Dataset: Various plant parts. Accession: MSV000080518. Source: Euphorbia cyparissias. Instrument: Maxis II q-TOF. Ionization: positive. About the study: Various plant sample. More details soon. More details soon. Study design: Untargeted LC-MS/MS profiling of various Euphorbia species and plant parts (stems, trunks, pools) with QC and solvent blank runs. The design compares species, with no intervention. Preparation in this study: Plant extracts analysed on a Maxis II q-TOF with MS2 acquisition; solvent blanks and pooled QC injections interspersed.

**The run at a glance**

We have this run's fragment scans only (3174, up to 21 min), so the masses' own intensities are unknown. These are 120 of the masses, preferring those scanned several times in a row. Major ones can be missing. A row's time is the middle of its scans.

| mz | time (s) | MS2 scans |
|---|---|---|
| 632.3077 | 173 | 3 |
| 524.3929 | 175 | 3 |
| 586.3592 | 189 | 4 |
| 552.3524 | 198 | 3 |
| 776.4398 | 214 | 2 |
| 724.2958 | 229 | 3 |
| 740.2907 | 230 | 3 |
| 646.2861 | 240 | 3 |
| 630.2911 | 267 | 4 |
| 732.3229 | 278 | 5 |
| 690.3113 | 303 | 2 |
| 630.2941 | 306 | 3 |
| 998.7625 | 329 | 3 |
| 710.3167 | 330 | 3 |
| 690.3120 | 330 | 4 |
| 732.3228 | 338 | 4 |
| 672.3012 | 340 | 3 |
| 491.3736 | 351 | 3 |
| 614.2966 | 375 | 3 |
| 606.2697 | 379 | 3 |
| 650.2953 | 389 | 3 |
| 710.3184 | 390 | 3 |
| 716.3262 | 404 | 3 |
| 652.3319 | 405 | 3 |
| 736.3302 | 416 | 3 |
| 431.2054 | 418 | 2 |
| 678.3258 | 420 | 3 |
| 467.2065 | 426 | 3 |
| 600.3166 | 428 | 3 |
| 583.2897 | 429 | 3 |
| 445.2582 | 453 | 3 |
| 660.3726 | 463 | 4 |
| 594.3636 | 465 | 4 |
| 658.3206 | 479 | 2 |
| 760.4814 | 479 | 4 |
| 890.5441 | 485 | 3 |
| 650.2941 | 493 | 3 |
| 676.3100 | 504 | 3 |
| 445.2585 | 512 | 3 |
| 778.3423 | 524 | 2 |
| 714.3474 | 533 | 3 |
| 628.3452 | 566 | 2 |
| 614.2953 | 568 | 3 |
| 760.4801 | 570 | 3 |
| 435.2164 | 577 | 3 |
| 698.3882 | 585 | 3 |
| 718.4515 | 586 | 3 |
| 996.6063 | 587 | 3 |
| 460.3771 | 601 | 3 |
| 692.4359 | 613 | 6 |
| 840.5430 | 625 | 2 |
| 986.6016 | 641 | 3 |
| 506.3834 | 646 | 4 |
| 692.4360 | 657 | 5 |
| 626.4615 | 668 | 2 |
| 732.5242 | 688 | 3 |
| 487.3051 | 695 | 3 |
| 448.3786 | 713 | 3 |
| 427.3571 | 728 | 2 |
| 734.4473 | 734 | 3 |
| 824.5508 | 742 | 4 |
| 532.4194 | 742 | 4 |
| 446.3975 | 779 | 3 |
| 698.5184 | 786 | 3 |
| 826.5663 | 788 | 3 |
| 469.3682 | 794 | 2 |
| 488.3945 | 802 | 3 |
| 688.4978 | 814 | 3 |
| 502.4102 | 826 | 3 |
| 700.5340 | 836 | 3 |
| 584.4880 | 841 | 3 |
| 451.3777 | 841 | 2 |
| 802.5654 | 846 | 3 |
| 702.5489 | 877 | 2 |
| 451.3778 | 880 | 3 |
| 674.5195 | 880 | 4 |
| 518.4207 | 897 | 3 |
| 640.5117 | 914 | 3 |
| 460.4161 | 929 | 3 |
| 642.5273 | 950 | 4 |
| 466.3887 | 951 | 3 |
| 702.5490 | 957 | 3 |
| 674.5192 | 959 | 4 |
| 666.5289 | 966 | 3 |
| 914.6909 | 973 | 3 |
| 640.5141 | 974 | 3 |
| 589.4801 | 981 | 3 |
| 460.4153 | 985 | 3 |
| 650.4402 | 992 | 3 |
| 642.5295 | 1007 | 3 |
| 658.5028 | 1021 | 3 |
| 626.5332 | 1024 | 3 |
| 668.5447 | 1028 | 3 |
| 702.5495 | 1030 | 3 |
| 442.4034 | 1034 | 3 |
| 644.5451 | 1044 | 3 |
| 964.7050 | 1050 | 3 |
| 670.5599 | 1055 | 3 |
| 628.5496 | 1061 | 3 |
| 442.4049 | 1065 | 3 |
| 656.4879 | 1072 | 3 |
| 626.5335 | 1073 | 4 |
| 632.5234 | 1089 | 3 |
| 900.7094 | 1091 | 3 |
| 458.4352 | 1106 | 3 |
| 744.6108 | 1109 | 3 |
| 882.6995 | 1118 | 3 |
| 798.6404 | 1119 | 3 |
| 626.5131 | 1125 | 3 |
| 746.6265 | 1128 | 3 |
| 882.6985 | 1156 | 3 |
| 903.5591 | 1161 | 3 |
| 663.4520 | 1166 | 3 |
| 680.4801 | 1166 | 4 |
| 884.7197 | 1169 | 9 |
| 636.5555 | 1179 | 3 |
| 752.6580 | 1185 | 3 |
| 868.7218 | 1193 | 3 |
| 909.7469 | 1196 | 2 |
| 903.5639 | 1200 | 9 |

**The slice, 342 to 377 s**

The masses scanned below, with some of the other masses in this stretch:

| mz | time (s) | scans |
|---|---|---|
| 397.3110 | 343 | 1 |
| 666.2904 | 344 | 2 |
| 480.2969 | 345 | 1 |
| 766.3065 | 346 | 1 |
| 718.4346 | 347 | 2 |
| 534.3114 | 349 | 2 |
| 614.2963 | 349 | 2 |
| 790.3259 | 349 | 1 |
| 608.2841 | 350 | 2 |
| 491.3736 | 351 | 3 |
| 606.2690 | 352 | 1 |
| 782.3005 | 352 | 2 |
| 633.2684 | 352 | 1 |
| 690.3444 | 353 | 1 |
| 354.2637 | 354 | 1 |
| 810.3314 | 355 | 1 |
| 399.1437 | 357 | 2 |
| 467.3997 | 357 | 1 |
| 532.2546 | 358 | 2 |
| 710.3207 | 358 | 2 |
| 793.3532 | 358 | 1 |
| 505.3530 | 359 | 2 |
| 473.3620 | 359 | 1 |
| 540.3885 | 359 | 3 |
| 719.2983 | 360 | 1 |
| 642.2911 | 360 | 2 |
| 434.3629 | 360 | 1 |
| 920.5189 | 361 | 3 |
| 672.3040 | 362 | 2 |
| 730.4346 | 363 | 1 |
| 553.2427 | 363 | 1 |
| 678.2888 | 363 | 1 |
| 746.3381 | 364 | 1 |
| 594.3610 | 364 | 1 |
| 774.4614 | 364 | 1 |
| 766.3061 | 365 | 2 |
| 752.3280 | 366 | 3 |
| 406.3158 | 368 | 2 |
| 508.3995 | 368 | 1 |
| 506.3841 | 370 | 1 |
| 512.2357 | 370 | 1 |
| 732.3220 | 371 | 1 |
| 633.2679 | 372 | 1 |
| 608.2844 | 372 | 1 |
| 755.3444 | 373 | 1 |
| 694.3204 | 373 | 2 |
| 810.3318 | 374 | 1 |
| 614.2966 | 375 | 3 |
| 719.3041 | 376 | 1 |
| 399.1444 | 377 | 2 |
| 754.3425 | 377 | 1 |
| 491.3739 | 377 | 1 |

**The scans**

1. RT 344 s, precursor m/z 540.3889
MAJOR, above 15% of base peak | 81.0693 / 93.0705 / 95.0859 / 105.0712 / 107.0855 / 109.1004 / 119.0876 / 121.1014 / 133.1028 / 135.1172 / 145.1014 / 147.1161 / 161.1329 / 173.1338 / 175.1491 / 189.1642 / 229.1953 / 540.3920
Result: Ion formula probably C30H54NO7+.
Assigned peaks: m/z 81.0693 C6H9+ | m/z 93.0705 C7H9+ | m/z 95.0859 C7H11+ | m/z 105.0712 C8H9+ | m/z 107.0855 C8H11+ | m/z 109.1004 C8H13+ | m/z 135.1172 C10H15+ | m/z 145.1014 C11H13+ | m/z 147.1161 C11H15+ | m/z 161.1329 C12H17+ | m/z 173.1338 C13H17+ | m/z 175.1491 C13H19+ | m/z 189.1642 C14H21+ | m/z 229.1953 C17H25+ | m/z 540.3920 C30H54NO7+ precursor

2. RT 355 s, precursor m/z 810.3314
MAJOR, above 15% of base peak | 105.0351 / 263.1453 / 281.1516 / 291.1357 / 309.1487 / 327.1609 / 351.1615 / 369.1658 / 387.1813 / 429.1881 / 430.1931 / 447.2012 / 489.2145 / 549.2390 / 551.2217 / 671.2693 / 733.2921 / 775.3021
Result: Ion formula probably C42H52NO15+.
Assigned peaks: m/z 105.0351 C7H5O+ | m/z 281.1516 C19H21O2+ | m/z 291.1357 C20H19O2+ | m/z 309.1487 C20H21O3+ | m/z 551.2217 C31H35O9+ | m/z 671.2693 C35H43O13+ | m/z 775.3021 C42H47O14+ (H2O + NH3 lost)

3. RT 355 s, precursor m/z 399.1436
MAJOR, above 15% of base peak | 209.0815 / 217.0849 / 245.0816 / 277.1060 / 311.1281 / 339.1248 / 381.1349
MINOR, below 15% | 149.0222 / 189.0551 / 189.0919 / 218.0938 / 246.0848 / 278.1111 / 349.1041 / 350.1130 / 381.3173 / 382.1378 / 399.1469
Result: C22H23O7+; most likely C22H22O7 as [M+H]+. No structure assigned.
Assigned peaks: m/z 149.0222 C8H5O3+ | m/z 189.0551 C11H9O3+ | m/z 209.0815 C11H13O4+ | m/z 217.0849 C13H13O3+ | m/z 245.0816 C14H13O4+ | m/z 277.1060 C15H17O5+ | m/z 311.1281 C19H19O4+ (C3H4O3 lost) | m/z 339.1248 C20H19O5+ (C2H4O2 lost) | m/z 349.1041 C21H17O5+ | m/z 381.1349 C22H21O6+ (H2O lost) | m/z 399.1469 C22H23O7+ precursor

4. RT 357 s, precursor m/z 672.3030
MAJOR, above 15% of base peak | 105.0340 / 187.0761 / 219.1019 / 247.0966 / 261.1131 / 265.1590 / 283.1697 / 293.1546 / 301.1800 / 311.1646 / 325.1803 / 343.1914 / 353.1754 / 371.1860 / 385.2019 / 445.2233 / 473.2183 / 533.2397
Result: [M+NH4]+ of C35H42O12; a weak lead is C=C1C(OC(C)=O)C(OC(C)=O)C(=O)C(C)(C)C=CC(C)C(=O)C2(OC(C)=O)CC(C)C(OC(C)=O)C2C1OC(=O)c1ccccc1 or something close to it. Likely class: Prenol lipids.
Assigned peaks: m/z 105.0340 C7H5O+ | m/z 187.0761 C12H11O2+ | m/z 219.1019 C13H15O3+ | m/z 247.0966 C14H15O4+ | m/z 261.1131 C15H17O4+ | m/z 265.1590 C19H21O+ | m/z 283.1697 C19H23O2+ | m/z 293.1546 C20H21O2+ | m/z 301.1800 C19H25O3+ | m/z 311.1646 C20H23O3+ | m/z 325.1803 C21H25O3+ | m/z 343.1914 C21H27O4+ | m/z 353.1754 C22H25O4+ | m/z 473.2183 C26H33O8+ | m/z 533.2397 C28H37O10+

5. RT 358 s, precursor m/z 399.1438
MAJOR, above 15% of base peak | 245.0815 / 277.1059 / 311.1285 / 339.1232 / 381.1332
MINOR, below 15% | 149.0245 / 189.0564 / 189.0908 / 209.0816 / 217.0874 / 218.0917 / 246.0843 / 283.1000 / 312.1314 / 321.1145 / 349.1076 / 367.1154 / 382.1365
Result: C22H23O7+; most likely C22H22O7 as [M+H]+. No structure assigned.
Assigned peaks: m/z 149.0245 C8H5O3+ | m/z 189.0908 C12H13O2+ | m/z 209.0816 C11H13O4+ | m/z 217.0874 C13H13O3+ | m/z 245.0815 C14H13O4+ | m/z 277.1059 C15H17O5+ | m/z 311.1285 C19H19O4+ (C3H4O3 lost) | m/z 321.1145 C20H17O4+ (C2H6O3 lost) | m/z 339.1232 C20H19O5+ (C2H4O2 lost) | m/z 349.1076 C21H17O5+ | m/z 381.1332 C22H21O6+ (H2O lost)

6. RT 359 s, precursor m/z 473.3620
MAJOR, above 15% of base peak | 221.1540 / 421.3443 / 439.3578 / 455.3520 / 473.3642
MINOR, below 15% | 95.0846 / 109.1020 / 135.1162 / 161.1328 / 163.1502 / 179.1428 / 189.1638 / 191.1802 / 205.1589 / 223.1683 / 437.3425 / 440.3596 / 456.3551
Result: Ion formula C30H49O4+; adduct and structure open.
Assigned peaks: m/z 95.0846 C7H11+ | m/z 109.1020 C8H13+ | m/z 135.1162 C10H15+ | m/z 161.1328 C12H17+ | m/z 179.1428 C12H19O+ | m/z 189.1638 C14H21+ | m/z 191.1802 C14H23+ | m/z 205.1589 C14H21O+ | m/z 221.1540 C14H21O2+ | m/z 223.1683 C14H23O2+ | m/z 437.3425 C30H45O2+ (2 H2O lost) | m/z 455.3520 C30H47O3+ (H2O lost) | m/z 473.3642 C30H49O4+ precursor

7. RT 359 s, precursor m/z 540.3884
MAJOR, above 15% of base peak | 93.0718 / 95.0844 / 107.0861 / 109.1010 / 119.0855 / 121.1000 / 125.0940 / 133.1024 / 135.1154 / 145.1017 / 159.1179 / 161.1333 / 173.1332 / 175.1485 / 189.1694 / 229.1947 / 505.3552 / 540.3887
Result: C30H54NO7+; most likely C30H50O7 as [M+NH4]+. No structure assigned.
Assigned peaks: m/z 95.0844 C7H11+ | m/z 107.0861 C8H11+ | m/z 109.1010 C8H13+ | m/z 119.0855 C9H11+ | m/z 125.0940 C8H13O+ | m/z 135.1154 C10H15+ | m/z 145.1017 C11H13+ | m/z 159.1179 C12H15+ | m/z 161.1333 C12H17+ | m/z 173.1332 C13H17+ | m/z 175.1485 C13H19+ | m/z 229.1947 C17H25+ | m/z 505.3552 C30H49O6+ (H2O + NH3 lost) | m/z 540.3887 C30H54NO7+ precursor

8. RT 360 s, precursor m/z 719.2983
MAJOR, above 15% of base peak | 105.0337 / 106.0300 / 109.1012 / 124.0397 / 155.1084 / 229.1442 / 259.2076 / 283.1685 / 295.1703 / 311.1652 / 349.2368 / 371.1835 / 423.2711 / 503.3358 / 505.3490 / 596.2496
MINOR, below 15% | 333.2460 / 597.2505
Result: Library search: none. Formula candidates: C30H47N4O16+ 0.12.

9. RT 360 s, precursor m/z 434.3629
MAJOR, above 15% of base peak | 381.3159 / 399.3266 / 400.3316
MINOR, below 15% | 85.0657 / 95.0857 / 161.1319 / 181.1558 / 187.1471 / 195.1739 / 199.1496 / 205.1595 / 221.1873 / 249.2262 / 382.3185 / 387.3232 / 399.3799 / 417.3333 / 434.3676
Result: Ion formula C27H48NO3+; adduct and structure open.
Assigned peaks: m/z 85.0657 C5H9O+ | m/z 187.1471 C14H19+ | m/z 195.1739 C13H23O+ | m/z 221.1873 C15H25O+ | m/z 381.3159 C27H41O+ (2 H2O + NH3 lost) | m/z 399.3266 C27H43O2+ (H2O + NH3 lost) | m/z 417.3333 C27H45O3+ (NH3 lost)

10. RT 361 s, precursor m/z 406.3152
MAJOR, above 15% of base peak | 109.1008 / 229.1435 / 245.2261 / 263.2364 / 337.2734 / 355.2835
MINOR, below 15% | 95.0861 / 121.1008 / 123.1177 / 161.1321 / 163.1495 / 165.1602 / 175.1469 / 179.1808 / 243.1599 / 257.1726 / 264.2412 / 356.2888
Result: C21H44NO6+; most likely C21H40O6 as [M+NH4]+. No structure assigned.
Assigned peaks: m/z 95.0861 C7H11+ | m/z 109.1008 C8H13+ | m/z 123.1177 C9H15+ | m/z 161.1321 C12H17+ | m/z 163.1495 C12H19+ | m/z 175.1469 C13H19+ | m/z 179.1808 C13H23+ | m/z 245.2261 C18H29+ | m/z 263.2364 C18H31O+

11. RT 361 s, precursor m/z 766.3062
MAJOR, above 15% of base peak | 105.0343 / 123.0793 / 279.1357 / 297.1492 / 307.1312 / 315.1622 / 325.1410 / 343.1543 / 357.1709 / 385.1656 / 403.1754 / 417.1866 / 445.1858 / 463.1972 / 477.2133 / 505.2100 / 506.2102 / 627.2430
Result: C40H48NO14+; most likely C40H44O14 as [M+NH4]+. No structure assigned.
Assigned peaks: m/z 105.0343 C7H5O+ | m/z 123.0793 C8H11O+ | m/z 279.1357 C19H19O2+ | m/z 297.1492 C19H21O3+ | m/z 307.1312 C20H19O3+ | m/z 315.1622 C12H27O9+ | m/z 325.1410 C20H21O4+ | m/z 343.1543 C20H23O5+ | m/z 505.2100 C26H33O10+ | m/z 627.2430 C33H39O12+

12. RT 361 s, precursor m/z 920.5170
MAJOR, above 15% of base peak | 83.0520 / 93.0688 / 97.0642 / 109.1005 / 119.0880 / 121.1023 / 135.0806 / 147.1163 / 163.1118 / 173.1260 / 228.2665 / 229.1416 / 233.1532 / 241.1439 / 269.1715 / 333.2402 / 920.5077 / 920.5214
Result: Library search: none. No confident formula.

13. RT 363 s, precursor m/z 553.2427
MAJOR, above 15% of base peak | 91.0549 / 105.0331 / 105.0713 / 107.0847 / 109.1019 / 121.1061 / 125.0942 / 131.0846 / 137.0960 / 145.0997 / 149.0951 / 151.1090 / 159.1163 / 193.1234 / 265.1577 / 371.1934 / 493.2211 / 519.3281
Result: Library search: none. No confident formula. Losses from the precursor: C2H4O2 to 493.2211. Low-mass fragments fit 109.1019 C8H13+.

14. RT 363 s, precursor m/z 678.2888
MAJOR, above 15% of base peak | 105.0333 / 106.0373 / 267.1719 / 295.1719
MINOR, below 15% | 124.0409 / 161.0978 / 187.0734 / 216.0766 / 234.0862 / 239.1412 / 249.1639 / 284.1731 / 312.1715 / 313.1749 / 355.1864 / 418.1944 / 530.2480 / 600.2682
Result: Ion formula probably C35H45NNaO11+. Another ion of the same compound would help confirm this.
Assigned peaks: m/z 105.0333 C7H5O+ | m/z 124.0409 C6H6NO2+ | m/z 216.0766 C14H11NNa+ | m/z 249.1639 C19H21+ | m/z 313.1749 C18H26NaO3+

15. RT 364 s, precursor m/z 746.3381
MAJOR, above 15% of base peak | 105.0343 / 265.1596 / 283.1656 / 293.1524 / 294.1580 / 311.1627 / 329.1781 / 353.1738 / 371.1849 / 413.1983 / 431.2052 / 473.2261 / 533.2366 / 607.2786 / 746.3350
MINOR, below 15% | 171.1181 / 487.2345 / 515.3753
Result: Ion formula probably C38H52NO14+.
Assigned peaks: m/z 105.0343 C7H5O+ | m/z 171.1181 C13H15+ | m/z 265.1596 C19H21O+ | m/z 283.1656 C19H23O2+ | m/z 293.1524 C20H21O2+ | m/z 311.1627 C20H23O3+ | m/z 329.1781 C13H29O9+ | m/z 353.1738 C22H25O4+ | m/z 371.1849 C22H27O5+ | m/z 431.2052 C24H31O7+ | m/z 533.2366 C28H37O10+ | m/z 607.2786 C31H43O12+ | m/z 746.3350 C38H52NO14+ precursor

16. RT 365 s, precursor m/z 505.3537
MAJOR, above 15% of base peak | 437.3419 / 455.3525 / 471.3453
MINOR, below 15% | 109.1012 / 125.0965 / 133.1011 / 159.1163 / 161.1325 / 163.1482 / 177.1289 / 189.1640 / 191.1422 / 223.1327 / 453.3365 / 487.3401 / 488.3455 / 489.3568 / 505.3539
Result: Ion formula probably C30H49O6+. Another ion of the same compound would help confirm this.

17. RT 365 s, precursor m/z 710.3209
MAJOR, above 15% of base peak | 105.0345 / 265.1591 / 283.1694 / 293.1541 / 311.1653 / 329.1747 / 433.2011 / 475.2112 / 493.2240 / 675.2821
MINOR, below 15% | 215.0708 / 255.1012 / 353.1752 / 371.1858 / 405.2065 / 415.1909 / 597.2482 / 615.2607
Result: C38H48NO12+; most likely C38H44O12 as [M+NH4]+. No structure assigned.
Assigned peaks: m/z 105.0345 C7H5O+ | m/z 215.0708 C13H11O3+ | m/z 255.1012 C16H15O3+ | m/z 265.1591 C19H21O+ | m/z 283.1694 C19H23O2+ | m/z 293.1541 C20H21O2+ | m/z 311.1653 C20H23O3+ | m/z 329.1747 C20H25O4+ | m/z 353.1752 C22H25O4+ | m/z 371.1858 C22H27O5+ | m/z 597.2482 C36H37O8+ | m/z 615.2607 C36H39O9+ | m/z 675.2821 C38H43O11+ (H2O + NH3 lost)

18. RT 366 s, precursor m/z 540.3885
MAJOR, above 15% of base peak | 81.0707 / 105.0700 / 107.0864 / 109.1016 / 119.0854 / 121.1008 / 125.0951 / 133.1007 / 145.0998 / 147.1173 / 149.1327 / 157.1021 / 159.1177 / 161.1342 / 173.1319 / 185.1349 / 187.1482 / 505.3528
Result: Ion formula C30H54NO7+; adduct and structure open.
Assigned peaks: m/z 81.0707 C6H9+ | m/z 105.0700 C8H9+ | m/z 107.0864 C8H11+ | m/z 109.1016 C8H13+ | m/z 119.0854 C9H11+ | m/z 125.0951 C8H13O+ | m/z 145.0998 C11H13+ | m/z 147.1173 C11H15+ | m/z 149.1327 C11H17+ | m/z 157.1021 C12H13+ | m/z 159.1177 C12H15+ | m/z 173.1319 C13H17+ | m/z 187.1482 C14H19+ | m/z 505.3528 C30H49O6+ (H2O + NH3 lost)

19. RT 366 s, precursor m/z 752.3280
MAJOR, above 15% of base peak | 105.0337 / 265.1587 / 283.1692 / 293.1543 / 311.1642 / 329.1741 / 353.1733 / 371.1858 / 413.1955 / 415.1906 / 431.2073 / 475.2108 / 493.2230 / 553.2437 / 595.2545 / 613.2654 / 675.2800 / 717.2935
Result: C40H50NO13+; most likely C40H46O13 as [M+NH4]+. No structure assigned.
Assigned peaks: m/z 105.0337 C7H5O+ | m/z 265.1587 C19H21O+ | m/z 283.1692 C19H23O2+ | m/z 293.1543 C20H21O2+ | m/z 311.1642 C20H23O3+ | m/z 329.1741 C20H25O4+ | m/z 353.1733 C22H25O4+ | m/z 371.1858 C22H27O5+ | m/z 413.1955 C24H29O6+ | m/z 553.2437 C31H37O9+ | m/z 595.2545 C33H39O10+ | m/z 613.2654 C33H41O11+ | m/z 675.2800 C38H43O11+ (C2H7NO2 lost) | m/z 717.2935 C40H45O12+ (H2O + NH3 lost)

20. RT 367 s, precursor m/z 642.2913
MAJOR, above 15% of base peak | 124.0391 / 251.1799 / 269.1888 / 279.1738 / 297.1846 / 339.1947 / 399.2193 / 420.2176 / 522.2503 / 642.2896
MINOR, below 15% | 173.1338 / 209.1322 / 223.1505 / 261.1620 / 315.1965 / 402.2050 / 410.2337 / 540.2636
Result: [M+H]+ of C34H43NO11; a weak lead is C=C1C(OC(C)=O)CC(OC(=O)c2cccnc2)C(C)(C)C=CC(C)C(=O)C2(OC(C)=O)CC(C)C(OC(C)=O)C2C1OC(C)=O or something close to it. Likely class: Prenol lipids.
Ranked candidates for C34H43NO11 [M+H]+: C=C1C(OC(C)=O)CC(OC(=O)c2cccnc2)C(C)(C)C=CC(C)C(=O)C2(OC(C)=O)CC(C)C(OC(C)=O)C2C1OC(C)=O, p=0.27 | C=C1CC(OC(C)=O)C(OC(=O)c2cccnc2)C(C)(C)C=CC(C)C(=O)C2(OC(C)=O)CC(C)C(OC(C)=O)C2C1OC(C)=O, p=0.07 | none of these, p=0.66
Assigned peaks: m/z 124.0391 C6H6NO2+ | m/z 173.1338 C13H17+ | m/z 209.1322 C16H17+ | m/z 251.1799 C19H23+ | m/z 261.1620 C20H21+ | m/z 269.1888 C19H25O+ | m/z 279.1738 C20H23O+ | m/z 297.1846 C20H25O2+ | m/z 315.1965 C20H27O3+ | m/z 339.1947 C22H27O3+ | m/z 402.2050 C26H28NO3+ | m/z 522.2503 C30H36NO7+ | m/z 540.2636 C30H38NO8+ | m/z 642.2896 C34H44NO11+ precursor

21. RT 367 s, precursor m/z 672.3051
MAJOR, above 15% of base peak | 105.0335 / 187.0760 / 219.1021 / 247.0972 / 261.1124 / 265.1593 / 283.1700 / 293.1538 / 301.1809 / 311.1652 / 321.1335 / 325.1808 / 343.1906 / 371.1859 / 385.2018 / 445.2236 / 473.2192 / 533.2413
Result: [M+NH4]+ of C35H42O12; a weak lead is C=C1C(OC(C)=O)C(OC(C)=O)C(=O)C(C)(C)C=CC(C)C(=O)C2(OC(C)=O)CC(C)C(OC(C)=O)C2C1OC(=O)c1ccccc1 or something close to it. Likely class: Prenol lipids.
Assigned peaks: m/z 105.0335 C7H5O+ | m/z 187.0760 C12H11O2+ | m/z 219.1021 C13H15O3+ | m/z 247.0972 C14H15O4+ | m/z 261.1124 C15H17O4+ | m/z 265.1593 C19H21O+ | m/z 283.1700 C19H23O2+ | m/z 293.1538 C20H21O2+ | m/z 301.1809 C19H25O3+ | m/z 311.1652 C20H23O3+ | m/z 321.1335 C17H21O6+ | m/z 325.1808 C21H25O3+ | m/z 343.1906 C21H27O4+ | m/z 371.1859 C22H27O5+ | m/z 473.2192 C26H33O8+ | m/z 533.2413 C28H37O10+

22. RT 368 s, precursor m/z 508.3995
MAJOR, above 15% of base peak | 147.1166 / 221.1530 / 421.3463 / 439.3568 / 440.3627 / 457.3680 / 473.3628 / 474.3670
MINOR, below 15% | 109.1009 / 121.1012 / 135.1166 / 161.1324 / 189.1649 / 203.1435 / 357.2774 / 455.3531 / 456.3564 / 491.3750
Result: C30H54NO5+; most likely C30H50O5 as [M+NH4]+. No structure assigned.

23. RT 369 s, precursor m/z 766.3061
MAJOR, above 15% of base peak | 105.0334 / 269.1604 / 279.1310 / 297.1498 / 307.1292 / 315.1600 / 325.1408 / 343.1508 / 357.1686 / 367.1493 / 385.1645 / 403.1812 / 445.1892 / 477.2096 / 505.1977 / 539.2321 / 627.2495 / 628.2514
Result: Ion formula probably C40H48NO14+. A better scan would help confirm this.
Assigned peaks: m/z 105.0334 C7H5O+ | m/z 269.1604 C11H25O7+ | m/z 297.1498 C19H21O3+ | m/z 307.1292 C20H19O3+ | m/z 315.1600 C19H23O4+ | m/z 325.1408 C20H21O4+ | m/z 357.1686 C21H25O5+ | m/z 385.1645 C22H25O6+ | m/z 403.1812 C15H31O12+

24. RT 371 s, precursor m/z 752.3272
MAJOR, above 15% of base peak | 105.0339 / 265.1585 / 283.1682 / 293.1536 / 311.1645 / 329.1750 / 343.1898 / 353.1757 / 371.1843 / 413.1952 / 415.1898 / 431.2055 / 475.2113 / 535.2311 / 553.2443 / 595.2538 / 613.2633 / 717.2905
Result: C40H50NO13+; most likely C40H46O13 as [M+NH4]+. No structure assigned.
Assigned peaks: m/z 105.0339 C7H5O+ | m/z 265.1585 C19H21O+ | m/z 283.1682 C19H23O2+ | m/z 293.1536 C20H21O2+ | m/z 311.1645 C20H23O3+ | m/z 329.1750 C20H25O4+ | m/z 343.1898 C21H27O4+ | m/z 371.1843 C22H27O5+ | m/z 413.1952 C24H29O6+ | m/z 415.1898 C27H27O4+ | m/z 431.2055 C24H31O7+ | m/z 553.2443 C31H37O9+ | m/z 595.2538 C33H39O10+ | m/z 613.2633 C33H41O11+ | m/z 717.2905 C40H45O12+ (H2O + NH3 lost)

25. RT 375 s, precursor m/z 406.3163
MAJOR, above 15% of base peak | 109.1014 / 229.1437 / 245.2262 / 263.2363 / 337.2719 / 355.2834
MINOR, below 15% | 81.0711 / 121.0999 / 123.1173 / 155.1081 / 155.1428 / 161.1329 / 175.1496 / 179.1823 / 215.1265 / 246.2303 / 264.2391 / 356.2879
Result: C21H44NO6+; most likely C21H40O6 as [M+NH4]+. No structure assigned.
Assigned peaks: m/z 81.0711 C6H9+ | m/z 109.1014 C8H13+ | m/z 123.1173 C9H15+ | m/z 155.1081 C9H15O2+ | m/z 155.1428 C10H19O+ | m/z 161.1329 C12H17+ | m/z 175.1496 C13H19+ | m/z 215.1265 C11H19O4+ | m/z 245.2262 C18H29+ | m/z 263.2363 C18H31O+

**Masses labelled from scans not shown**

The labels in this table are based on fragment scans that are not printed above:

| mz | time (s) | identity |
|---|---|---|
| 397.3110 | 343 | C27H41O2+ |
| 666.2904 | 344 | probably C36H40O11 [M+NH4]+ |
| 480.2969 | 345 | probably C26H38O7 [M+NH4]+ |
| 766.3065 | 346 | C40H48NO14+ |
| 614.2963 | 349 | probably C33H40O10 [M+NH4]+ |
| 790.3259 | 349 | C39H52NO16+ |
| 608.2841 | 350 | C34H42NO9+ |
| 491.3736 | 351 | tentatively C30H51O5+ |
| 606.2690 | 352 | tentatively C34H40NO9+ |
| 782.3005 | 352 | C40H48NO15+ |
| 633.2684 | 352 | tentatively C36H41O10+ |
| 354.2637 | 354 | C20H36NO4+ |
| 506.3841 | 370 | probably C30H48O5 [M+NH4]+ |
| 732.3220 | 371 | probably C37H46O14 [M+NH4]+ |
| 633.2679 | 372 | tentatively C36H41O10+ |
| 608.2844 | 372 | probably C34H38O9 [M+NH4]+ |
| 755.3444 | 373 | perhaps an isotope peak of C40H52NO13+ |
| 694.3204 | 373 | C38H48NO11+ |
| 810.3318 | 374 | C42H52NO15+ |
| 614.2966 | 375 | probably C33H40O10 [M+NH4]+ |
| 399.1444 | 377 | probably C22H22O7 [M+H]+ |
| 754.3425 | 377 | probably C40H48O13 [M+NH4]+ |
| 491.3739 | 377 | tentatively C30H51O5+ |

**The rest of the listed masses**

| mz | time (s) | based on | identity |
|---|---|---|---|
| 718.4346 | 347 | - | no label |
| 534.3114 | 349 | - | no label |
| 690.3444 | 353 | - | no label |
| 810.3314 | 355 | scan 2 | tentatively C42H52NO15+ |
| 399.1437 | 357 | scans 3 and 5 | probably C22H22O7 [M+H]+ |
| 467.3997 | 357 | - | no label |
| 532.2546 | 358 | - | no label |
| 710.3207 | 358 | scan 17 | probably C38H44O12 [M+NH4]+ |
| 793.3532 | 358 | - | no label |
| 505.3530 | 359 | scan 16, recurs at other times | tentatively C30H49O6+ (perhaps background, or a peak's tail) |
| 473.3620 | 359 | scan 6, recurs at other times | C30H49O4+ (perhaps background, or a peak's tail) |
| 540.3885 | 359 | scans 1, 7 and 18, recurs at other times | probably C30H50O7 [M+NH4]+ (perhaps background, or a peak's tail) |
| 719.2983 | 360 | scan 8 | no label |
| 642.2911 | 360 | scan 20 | tentatively C=C1C(OC(C)=O)CC(OC(=O)c2cccnc2)C(C)(C)C=CC(C)C(=O)C2(OC(C)=O)CC(C)C(OC(C)=O)C2C1OC(C)=O or an isomer, C34H43NO11 [M+H]+ |
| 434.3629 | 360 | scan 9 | C27H48NO3+ |
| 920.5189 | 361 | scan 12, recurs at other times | no label (perhaps background, or a peak's tail) |
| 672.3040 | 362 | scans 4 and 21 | tentatively C=C1C(OC(C)=O)C(OC(C)=O)C(=O)C(C)(C)C=CC(C)C(=O)C2(OC(C)=O)CC(C)C(OC(C)=O)C2C1OC(=O)c1ccccc1 or an isomer, C35H42O12 [M+NH4]+ |
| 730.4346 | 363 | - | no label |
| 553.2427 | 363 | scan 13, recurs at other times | no label (perhaps background, or a peak's tail) |
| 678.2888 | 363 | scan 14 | tentatively C35H45NNaO11+ |
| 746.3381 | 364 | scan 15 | tentatively C38H52NO14+ |
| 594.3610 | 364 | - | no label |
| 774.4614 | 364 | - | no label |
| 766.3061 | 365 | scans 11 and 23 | probably C40H44O14 [M+NH4]+ |
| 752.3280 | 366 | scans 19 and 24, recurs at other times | probably C40H46O13 [M+NH4]+ (perhaps background, or a peak's tail) |
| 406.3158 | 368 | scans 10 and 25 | probably C21H40O6 [M+NH4]+ |
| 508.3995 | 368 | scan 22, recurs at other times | probably C30H50O5 [M+NH4]+ (perhaps background, or a peak's tail) |
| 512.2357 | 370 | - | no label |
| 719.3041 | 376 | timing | probably [M+H-H2O]+ of the molecule that gives 754.3425 (C40H48O13) |

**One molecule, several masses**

- At 377 s, 2 masses probably come from one molecule, C40H48O13: 754.3425 [M+NH4]+ and 719.3041 [M+H-H2O]+.